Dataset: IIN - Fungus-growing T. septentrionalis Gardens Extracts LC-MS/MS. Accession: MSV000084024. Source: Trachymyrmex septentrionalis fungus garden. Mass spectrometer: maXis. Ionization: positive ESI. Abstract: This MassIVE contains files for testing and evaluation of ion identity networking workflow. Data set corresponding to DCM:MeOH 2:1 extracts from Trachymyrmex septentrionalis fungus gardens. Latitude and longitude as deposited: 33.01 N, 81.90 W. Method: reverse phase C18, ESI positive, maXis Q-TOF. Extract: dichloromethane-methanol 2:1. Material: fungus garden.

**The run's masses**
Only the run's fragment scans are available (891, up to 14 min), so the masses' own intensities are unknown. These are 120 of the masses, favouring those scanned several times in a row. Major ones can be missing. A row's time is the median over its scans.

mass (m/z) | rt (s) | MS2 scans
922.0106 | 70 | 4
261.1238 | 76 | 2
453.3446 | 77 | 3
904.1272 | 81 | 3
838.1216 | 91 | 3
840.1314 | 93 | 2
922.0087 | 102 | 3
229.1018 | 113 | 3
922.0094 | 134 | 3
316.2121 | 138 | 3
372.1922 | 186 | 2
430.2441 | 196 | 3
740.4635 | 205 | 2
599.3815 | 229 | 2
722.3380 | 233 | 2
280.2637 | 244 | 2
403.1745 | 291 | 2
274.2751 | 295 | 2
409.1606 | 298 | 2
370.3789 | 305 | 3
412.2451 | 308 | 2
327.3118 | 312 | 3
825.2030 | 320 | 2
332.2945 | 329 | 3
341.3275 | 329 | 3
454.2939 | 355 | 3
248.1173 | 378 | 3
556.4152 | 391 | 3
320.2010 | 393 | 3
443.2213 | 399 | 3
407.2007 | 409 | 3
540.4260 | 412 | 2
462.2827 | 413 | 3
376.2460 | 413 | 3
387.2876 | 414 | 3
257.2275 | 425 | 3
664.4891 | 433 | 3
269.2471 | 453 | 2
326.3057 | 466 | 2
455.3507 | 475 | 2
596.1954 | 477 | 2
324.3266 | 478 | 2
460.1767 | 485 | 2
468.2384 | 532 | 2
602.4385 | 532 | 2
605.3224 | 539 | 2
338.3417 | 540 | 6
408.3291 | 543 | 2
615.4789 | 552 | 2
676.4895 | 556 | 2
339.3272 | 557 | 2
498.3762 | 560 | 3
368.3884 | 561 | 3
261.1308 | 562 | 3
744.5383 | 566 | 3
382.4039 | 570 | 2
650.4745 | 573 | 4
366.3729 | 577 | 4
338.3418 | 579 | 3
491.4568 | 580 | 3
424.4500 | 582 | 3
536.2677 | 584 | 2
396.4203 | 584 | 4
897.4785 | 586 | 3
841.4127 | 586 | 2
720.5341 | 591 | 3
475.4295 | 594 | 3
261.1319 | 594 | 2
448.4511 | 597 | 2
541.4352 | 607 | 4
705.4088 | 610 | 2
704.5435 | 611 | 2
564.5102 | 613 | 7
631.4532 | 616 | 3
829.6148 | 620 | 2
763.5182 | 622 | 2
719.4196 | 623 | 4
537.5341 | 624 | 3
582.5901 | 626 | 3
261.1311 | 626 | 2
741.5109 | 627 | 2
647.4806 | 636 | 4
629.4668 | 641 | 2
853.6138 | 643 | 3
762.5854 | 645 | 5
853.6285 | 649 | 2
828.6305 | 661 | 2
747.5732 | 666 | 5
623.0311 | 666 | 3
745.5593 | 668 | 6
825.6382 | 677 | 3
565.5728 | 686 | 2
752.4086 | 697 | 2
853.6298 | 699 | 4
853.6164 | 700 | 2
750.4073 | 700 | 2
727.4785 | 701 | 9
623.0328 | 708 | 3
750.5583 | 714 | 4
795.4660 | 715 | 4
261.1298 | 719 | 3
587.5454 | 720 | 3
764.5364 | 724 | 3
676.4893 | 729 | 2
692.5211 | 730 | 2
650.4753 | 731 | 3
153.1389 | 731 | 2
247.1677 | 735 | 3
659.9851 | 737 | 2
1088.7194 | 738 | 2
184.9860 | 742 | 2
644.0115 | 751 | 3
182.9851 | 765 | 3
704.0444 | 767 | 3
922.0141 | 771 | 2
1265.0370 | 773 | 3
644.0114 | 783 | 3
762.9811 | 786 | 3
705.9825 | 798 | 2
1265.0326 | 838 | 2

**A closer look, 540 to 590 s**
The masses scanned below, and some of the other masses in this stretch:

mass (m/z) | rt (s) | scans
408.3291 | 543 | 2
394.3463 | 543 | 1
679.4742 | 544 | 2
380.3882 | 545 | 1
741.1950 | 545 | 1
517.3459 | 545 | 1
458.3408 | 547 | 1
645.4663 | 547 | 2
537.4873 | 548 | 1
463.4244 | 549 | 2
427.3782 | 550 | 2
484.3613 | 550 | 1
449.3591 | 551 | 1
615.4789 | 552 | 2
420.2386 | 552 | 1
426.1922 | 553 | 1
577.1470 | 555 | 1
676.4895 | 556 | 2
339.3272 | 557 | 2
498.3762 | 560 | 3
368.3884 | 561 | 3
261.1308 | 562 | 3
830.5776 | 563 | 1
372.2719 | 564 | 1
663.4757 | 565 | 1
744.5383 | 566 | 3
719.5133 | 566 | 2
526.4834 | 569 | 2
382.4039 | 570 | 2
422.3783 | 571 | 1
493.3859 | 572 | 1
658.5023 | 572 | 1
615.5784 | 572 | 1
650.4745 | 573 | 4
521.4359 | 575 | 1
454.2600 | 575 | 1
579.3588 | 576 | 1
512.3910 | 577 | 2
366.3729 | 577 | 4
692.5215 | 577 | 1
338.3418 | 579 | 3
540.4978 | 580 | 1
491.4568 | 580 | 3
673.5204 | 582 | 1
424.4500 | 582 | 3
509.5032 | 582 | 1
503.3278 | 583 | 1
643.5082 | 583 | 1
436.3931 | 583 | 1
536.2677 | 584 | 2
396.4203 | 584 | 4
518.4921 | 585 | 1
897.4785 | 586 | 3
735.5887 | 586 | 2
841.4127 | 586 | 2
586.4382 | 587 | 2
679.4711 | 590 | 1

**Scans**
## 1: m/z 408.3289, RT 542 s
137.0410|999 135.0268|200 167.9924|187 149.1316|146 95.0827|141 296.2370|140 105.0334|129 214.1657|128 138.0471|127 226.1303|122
No confident match or formula.

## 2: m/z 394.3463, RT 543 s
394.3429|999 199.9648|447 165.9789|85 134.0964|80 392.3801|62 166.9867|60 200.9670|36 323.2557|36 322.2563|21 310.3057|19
Ion formula probably C28H44N+. This scan alone may not settle the call.

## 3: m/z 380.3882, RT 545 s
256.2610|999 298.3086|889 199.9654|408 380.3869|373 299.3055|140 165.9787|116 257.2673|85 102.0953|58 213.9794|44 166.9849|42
Composition C25H50NO+; not identified further. This scan alone may not settle the call.

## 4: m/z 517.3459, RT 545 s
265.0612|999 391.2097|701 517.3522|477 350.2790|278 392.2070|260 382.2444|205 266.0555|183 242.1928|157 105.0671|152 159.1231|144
Ion formula probably C31H50O4P+. This scan alone may not settle the call.

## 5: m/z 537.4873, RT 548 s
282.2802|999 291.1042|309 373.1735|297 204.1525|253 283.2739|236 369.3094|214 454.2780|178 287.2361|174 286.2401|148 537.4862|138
Ion formula probably C34H65O4+. This ion alone may not settle the call. Some main peaks are unassigned, so the spectrum may be mixed.

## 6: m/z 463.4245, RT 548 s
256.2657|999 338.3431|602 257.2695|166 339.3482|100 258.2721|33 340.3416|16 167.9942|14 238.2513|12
Ion formula probably C29H55N2O2+.

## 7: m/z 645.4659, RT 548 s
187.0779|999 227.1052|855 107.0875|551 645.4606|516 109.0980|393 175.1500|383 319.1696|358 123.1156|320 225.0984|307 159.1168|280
Low-mass fragments fit 159.1168 C12H15+.

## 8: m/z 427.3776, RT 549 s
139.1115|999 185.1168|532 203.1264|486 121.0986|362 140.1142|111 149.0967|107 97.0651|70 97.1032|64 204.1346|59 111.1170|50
Likely formula C26H50O4 ([M+H]+, ion C26H51O4+). (p = 0.94).
Candidates for C26H50O4 [M+H]+, with the chance of each: bis (2ethylhexyl) sebacate, CCCCC(CC)COC(=O)CCCCCCCCC(=O)OCC(CC)CCCC (0.23); Dioctyl sebacate, CCCCCCCCOC(=O)CCCCCCCCC(=O)OCCCCCCCC (0.09); 10-O-(2-ethylhexyl) 1-O-octyl decanedioate, CCCCCCCCOC(=O)CCCCCCCCC(=O)OCC(CC)CCCC (0.05); bis(6-methylheptyl) decanedioate, CC(C)CCCCCOC(=O)CCCCCCCCC(=O)OCCCCCC(C)C (0.04); not listed (0.59)
Peak assignments: m/z 97.0651 C6H9O+; m/z 111.1170 C8H15+; m/z 139.1115 C9H15O+; m/z 149.0967 C10H13O+; m/z 185.1168 C10H17O3+; m/z 203.1264 C10H19O4+

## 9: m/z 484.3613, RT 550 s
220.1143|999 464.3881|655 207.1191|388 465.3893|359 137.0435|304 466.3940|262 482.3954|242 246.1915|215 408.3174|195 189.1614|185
Not annotated.

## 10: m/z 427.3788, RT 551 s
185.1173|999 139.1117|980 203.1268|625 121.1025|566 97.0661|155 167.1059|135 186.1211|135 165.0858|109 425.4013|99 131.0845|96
Likely formula C26H50O4 ([M+H]+, ion C26H51O4+). (p = 0.91).
Candidates for C26H50O4 [M+H]+, with the chance of each: bis (2ethylhexyl) sebacate, CCCCC(CC)COC(=O)CCCCCCCCC(=O)OCC(CC)CCCC (0.23); Dioctyl sebacate, CCCCCCCCOC(=O)CCCCCCCCC(=O)OCCCCCCCC (0.09); 10-O-(2-ethylhexyl) 1-O-octyl decanedioate, CCCCCCCCOC(=O)CCCCCCCCC(=O)OCC(CC)CCCC (0.05); bis(6-methylheptyl) decanedioate, CC(C)CCCCCOC(=O)CCCCCCCCC(=O)OCCCCCC(C)C (0.04); not listed (0.59)
Peak assignments: m/z 131.0845 C10H11+; m/z 139.1117 C9H15O+; m/z 167.1059 C10H15O2+; m/z 185.1173 C10H17O3+; m/z 203.1268 C10H19O4+

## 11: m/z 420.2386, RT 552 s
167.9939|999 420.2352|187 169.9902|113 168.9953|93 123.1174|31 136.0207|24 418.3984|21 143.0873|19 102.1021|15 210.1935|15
Likely formula C24H37NOS2 ([M+H]+, ion C24H38NOS2+). (p = 0.70).
Candidates for C24H37NOS2 [M+H]+, with the chance of each: CCCCCCCCCCCCCCCCC(=O)Sc1nc2ccccc2s1 (in silico) (0.20); not listed (0.80)
Peak assignments: m/z 167.9939 C7H6NS2+; m/z 420.2352 C24H38NOS2+ (precursor)

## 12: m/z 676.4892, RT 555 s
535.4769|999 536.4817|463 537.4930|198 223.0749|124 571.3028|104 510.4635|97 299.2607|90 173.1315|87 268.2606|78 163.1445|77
Level 3: PE 31:1 | C36H70NO8P | [M+H]+.
Peak assignments: m/z 173.1315 C13H17+; m/z 223.0749 C15H11O2+

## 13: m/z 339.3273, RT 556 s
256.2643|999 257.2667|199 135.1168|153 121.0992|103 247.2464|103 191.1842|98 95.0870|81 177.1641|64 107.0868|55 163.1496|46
Ion formula probably C22H43O2+. This scan alone may not settle the call. Some main peaks are unassigned, so the spectrum may be mixed.

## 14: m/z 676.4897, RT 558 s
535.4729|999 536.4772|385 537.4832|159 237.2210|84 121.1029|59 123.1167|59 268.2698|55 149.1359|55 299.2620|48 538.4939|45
Lipid: PE 31:1 (C36H70NO8P, [M+H]+).
Peak assignments: m/z 123.1167 C9H15+; m/z 237.2210 C16H29O+; m/z 535.4729 C34H63O4+

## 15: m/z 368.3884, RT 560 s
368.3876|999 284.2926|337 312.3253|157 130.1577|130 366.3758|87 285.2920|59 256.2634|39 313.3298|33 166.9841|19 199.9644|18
Likely formula C24H49NO ([M+H]+, ion C24H50NO+). (p = 0.97).
Peak assignments: m/z 130.1577 C8H20N+; m/z 256.2634 C16H34NO+; m/z 284.2926 C18H38NO+; m/z 312.3253 C20H42NO+; m/z 368.3876 C24H50NO+ (precursor)

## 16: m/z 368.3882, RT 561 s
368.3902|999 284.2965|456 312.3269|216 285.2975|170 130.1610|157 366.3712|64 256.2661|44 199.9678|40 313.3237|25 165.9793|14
Likely formula C24H49NO ([M+H]+, ion C24H50NO+). This scan alone may not settle the call. (p = 0.90).
Candidates for C24H49NO [M+H]+, with the chance of each: N-hexyloctadecanamide, CCCCCCCCCCCCCCCCCC(=O)NCCCCCC (0.31); amylamine-C19:0, CCCCCCCCCCCCCCCCCCC(=O)NCCCCC (0.05); N-dodecyldodecanamide, CCCCCCCCCCCCNC(=O)CCCCCCCCCCC (0.04); N-(3,3-dimethylbutyl)octadecanamide, CCCCCCCCCCCCCCCCCC(=O)NCCC(C)(C)C (0.03); not listed (0.57)
Peak assignments: m/z 284.2965 C18H38NO+; m/z 312.3269 C20H42NO+; m/z 368.3902 C24H50NO+ (precursor)

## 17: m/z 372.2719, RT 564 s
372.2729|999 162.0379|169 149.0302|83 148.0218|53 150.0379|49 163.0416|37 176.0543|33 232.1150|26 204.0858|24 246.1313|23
Likely 2-[(Z)-heptadec-8-enyl]-1,3-benzothiazole, CCCCCCCCC=CCCCCCCCc1nc2ccccc2s1 or a close isomer (C24H37NS, [M+H]+). (p = 0.75).
Peak assignments: m/z 148.0218 C8H6NS+; m/z 150.0379 C8H8NS+; m/z 162.0379 C9H8NS+; m/z 204.0858 C12H14NS+; m/z 232.1150 C14H18NS+; m/z 246.1313 C15H20NS+; m/z 372.2729 C24H38NS+ (precursor)

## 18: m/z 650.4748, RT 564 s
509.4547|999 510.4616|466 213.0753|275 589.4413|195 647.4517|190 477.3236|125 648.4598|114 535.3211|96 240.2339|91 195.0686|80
Fragments are those of a phosphatidylethanolamine. Mass fits PE 29:0, C34H68NO8P, as [M+H]+.
Peak assignments: m/z 213.0753 C10H13O5+; m/z 240.2339 C15H30NO+; m/z 509.4547 C32H61O4+

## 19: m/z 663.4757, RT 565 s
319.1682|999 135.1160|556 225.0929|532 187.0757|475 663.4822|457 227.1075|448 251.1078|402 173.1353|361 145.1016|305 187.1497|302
Low-mass fragments fit 145.1016 C11H13+.

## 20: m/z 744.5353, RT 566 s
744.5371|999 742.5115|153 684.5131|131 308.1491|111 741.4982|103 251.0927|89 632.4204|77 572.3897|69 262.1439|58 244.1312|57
Neutral losses: C2H4O2 to 684.5131.

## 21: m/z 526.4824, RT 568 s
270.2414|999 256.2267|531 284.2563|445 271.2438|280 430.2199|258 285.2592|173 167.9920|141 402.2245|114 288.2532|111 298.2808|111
Composition C32H64NO4+; not identified further. (p = 0.99).
Peak assignments: m/z 256.2267 C15H30NO2+; m/z 270.2414 C16H32NO2+; m/z 284.2563 C17H34NO2+; m/z 288.2532 C16H34NO3+

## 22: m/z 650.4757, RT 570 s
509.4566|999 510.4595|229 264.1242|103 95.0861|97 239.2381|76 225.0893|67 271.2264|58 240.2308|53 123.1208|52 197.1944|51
PE 29:0, C34H68NO8P, [M+H]+; phosphatidylethanolamine by its class-specific fragments.
Peak assignments: m/z 95.0861 C7H11+; m/z 239.2381 C16H31O+; m/z 240.2308 C15H30NO+; m/z 264.1242 C14H18NO4+; m/z 271.2264 C16H31O3+; m/z 509.4566 C32H61O4+

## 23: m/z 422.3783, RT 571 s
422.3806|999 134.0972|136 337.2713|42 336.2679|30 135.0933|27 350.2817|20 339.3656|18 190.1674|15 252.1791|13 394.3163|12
Ion formula probably C30H48N+. (p = 0.80).
Peak assignments: m/z 134.0972 C9H12N+; m/z 336.2679 C24H34N+; m/z 350.2817 C25H36N+; m/z 422.3806 C30H48N+ (precursor)

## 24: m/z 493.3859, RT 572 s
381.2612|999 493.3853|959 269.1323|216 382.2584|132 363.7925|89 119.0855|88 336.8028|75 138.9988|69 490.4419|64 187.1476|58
Likely formula C28H54O5 ([M+Na]+, ion C28H54NaO5+). This scan alone may not settle the call. (p = 0.78).
Candidates for C28H54O5 [M+Na]+, with the chance of each: 2-ethylhexyl 6-[6-(2-ethylhexoxy)-6-oxohexoxy]hexanoate, CCCCC(CC)COC(=O)CCCCCOCCCCCC(=O)OCC(CC)CCCC (0.17); not listed (0.83)
Peak assignments: m/z 119.0855 C9H11+; m/z 138.9988 C4H4NaO4+; m/z 187.1476 C14H19+; m/z 381.2612 C20H38NaO5+; m/z 493.3853 C28H54NaO5+ (precursor)

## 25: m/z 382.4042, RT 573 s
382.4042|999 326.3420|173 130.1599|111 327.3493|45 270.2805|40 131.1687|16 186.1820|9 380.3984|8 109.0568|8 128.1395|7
Likely formula C25H51NO ([M+H]+, ion C25H52NO+). (p = 0.96).
Candidates for C25H51NO [M+H]+, with the chance of each: N,N-dibutylheptadecanamide, CCCCCCCCCCCCCCCCC(=O)N(CCCC)CCCC (0.50); N,N-bis(2-methylpropyl)heptadecanamide, CCCCCCCCCCCCCCCCC(=O)N(CC(C)C)CC(C)C (0.14); not listed (0.36)
Peak assignments: m/z 130.1599 C8H20N+; m/z 270.2805 C17H36NO+; m/z 326.3420 C21H44NO+

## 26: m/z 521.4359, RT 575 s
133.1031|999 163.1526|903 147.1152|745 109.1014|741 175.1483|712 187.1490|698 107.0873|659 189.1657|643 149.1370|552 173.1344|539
Low-mass fragments fit 109.1014 C8H13+.

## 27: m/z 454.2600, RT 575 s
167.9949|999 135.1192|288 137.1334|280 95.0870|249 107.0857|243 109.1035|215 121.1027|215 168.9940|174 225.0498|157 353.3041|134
Low-mass fragments fit 137.1334 C10H17+, 107.0857 C8H11+.

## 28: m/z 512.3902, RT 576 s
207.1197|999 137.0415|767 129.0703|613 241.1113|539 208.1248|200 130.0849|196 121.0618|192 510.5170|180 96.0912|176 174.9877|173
Low-mass fragments fit 129.0703 C10H9+.

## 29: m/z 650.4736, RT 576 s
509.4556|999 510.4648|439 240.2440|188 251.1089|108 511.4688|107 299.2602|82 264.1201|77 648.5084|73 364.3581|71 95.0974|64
[M+H]+ of PE 29:0, C34H68NO8P (rule-based lipid annotation).
Peak assignments: m/z 364.3581 C24H46NO+; m/z 509.4556 C32H61O4+

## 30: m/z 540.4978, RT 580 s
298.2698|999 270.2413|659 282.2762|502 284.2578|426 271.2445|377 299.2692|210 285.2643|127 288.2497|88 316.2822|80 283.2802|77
Composition C33H66NO4+; not identified further. Some main peaks are unassigned, so the spectrum may be mixed.

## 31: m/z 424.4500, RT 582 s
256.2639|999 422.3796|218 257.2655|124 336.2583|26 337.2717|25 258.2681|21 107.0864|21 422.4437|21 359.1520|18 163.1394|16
Likely formula C28H57NO ([M+H]+, ion C28H58NO+). (p = 0.87).
Candidates for C28H57NO [M+H]+, with the chance of each: N-dodecylhexadecanamide, CCCCCCCCCCCCCCCC(=O)NCCCCCCCCCCCC (0.20); not listed (0.80)
Peak assignments: m/z 256.2639 C16H34NO+

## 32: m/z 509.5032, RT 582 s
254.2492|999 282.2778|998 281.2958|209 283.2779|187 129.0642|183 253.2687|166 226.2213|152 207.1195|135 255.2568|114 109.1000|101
Likely formula C32H64N2O2 ([M+H]+, ion C32H65N2O2+). This scan alone may not settle the call. (p = 0.89).
Candidates for C32H64N2O2 [M+H]+, with the chance of each: N-[2-(tetradecanoylamino)ethyl]hexadecanamide, CCCCCCCCCCCCCCCC(=O)NCCNC(=O)CCCCCCCCCCCCC (0.45); not listed (0.55)
Peak assignments: m/z 109.1000 C8H13+; m/z 254.2492 C16H32NO+; m/z 281.2958 C18H37N2+; m/z 282.2778 C18H36NO+

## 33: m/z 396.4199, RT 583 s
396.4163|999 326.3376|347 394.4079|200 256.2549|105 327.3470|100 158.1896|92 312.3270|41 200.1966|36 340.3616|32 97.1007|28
Ion formula probably C26H54NO+.

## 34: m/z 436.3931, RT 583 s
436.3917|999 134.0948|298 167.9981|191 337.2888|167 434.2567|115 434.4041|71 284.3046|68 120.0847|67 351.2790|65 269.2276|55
Unassigned.

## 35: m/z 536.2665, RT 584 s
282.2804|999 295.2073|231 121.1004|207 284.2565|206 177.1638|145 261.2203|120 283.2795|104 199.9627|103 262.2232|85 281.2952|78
No annotation.

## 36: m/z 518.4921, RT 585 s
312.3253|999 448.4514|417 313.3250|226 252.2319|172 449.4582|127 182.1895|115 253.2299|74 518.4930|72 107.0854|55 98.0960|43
Likely formula C34H65NO3 ([M+H-H2O]+, ion C34H64NO2+). This scan alone may not settle the call. (p = 0.75).
Peak assignments: m/z 98.0960 C6H12N+; m/z 107.0854 C8H11+; m/z 182.1895 C12H24N+; m/z 252.2319 C16H30NO+; m/z 312.3253 C20H42NO+; m/z 448.4514 C30H58NO+; m/z 518.4930 C34H64NO2+ (precursor)

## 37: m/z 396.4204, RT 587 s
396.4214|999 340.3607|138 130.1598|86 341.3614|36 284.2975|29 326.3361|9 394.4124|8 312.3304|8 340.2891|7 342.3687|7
Ion formula probably C26H54NO+. This scan alone may not settle the call.

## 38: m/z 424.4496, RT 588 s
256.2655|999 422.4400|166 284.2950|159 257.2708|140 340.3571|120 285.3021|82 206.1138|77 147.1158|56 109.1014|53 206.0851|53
Likely N-dodecylhexadecanamide, CCCCCCCCCCCCCCCC(=O)NCCCCCCCCCCCC or a close isomer (C28H57NO, [M+H]+). (p = 0.71).
Peak assignments: m/z 109.1014 C8H13+; m/z 256.2655 C16H34NO+; m/z 284.2950 C18H38NO+; m/z 340.3571 C22H46NO+

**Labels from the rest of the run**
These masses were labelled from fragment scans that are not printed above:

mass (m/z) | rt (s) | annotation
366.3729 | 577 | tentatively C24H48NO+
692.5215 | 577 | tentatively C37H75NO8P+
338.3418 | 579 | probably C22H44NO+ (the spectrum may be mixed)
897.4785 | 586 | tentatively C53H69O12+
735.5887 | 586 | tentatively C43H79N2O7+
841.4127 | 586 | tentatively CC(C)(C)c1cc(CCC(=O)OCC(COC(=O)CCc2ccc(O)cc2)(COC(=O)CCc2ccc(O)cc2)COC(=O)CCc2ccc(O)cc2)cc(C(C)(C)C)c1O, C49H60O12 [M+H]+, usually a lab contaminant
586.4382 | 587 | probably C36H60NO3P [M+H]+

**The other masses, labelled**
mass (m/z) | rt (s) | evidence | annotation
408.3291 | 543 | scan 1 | unknown
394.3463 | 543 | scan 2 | tentatively C28H44N+
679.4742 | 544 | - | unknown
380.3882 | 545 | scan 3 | probably C25H50NO+
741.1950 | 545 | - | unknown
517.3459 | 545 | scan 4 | tentatively C31H50O4P+
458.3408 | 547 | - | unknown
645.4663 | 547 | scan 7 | unknown
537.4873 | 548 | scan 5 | tentatively C34H65O4+ (the spectrum may be mixed)
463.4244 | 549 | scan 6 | tentatively C29H55N2O2+
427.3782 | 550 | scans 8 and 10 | probably C26H50O4 [M+H]+
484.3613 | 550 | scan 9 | unknown
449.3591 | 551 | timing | probably [M+Na]+ of the molecule that gives 427.3782 (C26H50O4)
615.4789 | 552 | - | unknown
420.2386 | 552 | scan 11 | probably C24H37NOS2 [M+H]+
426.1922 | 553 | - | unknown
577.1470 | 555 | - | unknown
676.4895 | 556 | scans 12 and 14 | PE 31:1, C36H70NO8P [M+H]+
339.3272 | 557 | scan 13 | tentatively C22H43O2+ (the spectrum may be mixed)
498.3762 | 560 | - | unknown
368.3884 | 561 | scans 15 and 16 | probably C24H49NO [M+H]+
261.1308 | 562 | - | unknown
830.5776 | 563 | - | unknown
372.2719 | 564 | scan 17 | likely 2-[(Z)-heptadec-8-enyl]-1,3-benzothiazole or an isomer, C24H37NS [M+H]+, usually a lab contaminant
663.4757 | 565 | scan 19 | unknown
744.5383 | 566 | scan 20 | unknown
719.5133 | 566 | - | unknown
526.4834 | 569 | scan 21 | C32H64NO4+
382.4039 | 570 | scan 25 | probably C25H51NO [M+H]+
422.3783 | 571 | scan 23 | tentatively C30H48N+
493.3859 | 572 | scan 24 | probably C28H54O5 [M+Na]+
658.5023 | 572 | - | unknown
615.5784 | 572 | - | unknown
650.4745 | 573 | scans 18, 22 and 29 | PE 29:0, C34H68NO8P [M+H]+
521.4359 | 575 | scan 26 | unknown
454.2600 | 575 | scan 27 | unknown
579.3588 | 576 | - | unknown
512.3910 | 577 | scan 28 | unknown
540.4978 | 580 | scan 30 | probably C33H66NO4+ (the spectrum may be mixed)
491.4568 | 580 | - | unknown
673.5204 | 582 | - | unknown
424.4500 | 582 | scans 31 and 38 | likely N-dodecylhexadecanamide or an isomer, C28H57NO [M+H]+, usually a lab contaminant
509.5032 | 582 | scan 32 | probably C32H64N2O2 [M+H]+
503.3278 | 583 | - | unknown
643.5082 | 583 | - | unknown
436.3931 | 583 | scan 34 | unknown
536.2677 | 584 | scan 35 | unknown
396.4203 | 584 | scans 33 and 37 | tentatively C26H54NO+
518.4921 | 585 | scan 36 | probably C34H65NO3 [M+H-H2O]+
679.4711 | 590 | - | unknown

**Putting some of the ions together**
- At 550 s, 2 masses probably come from one molecule, C26H50O4: 427.3782 [M+H]+ and 449.3591 [M+Na]+.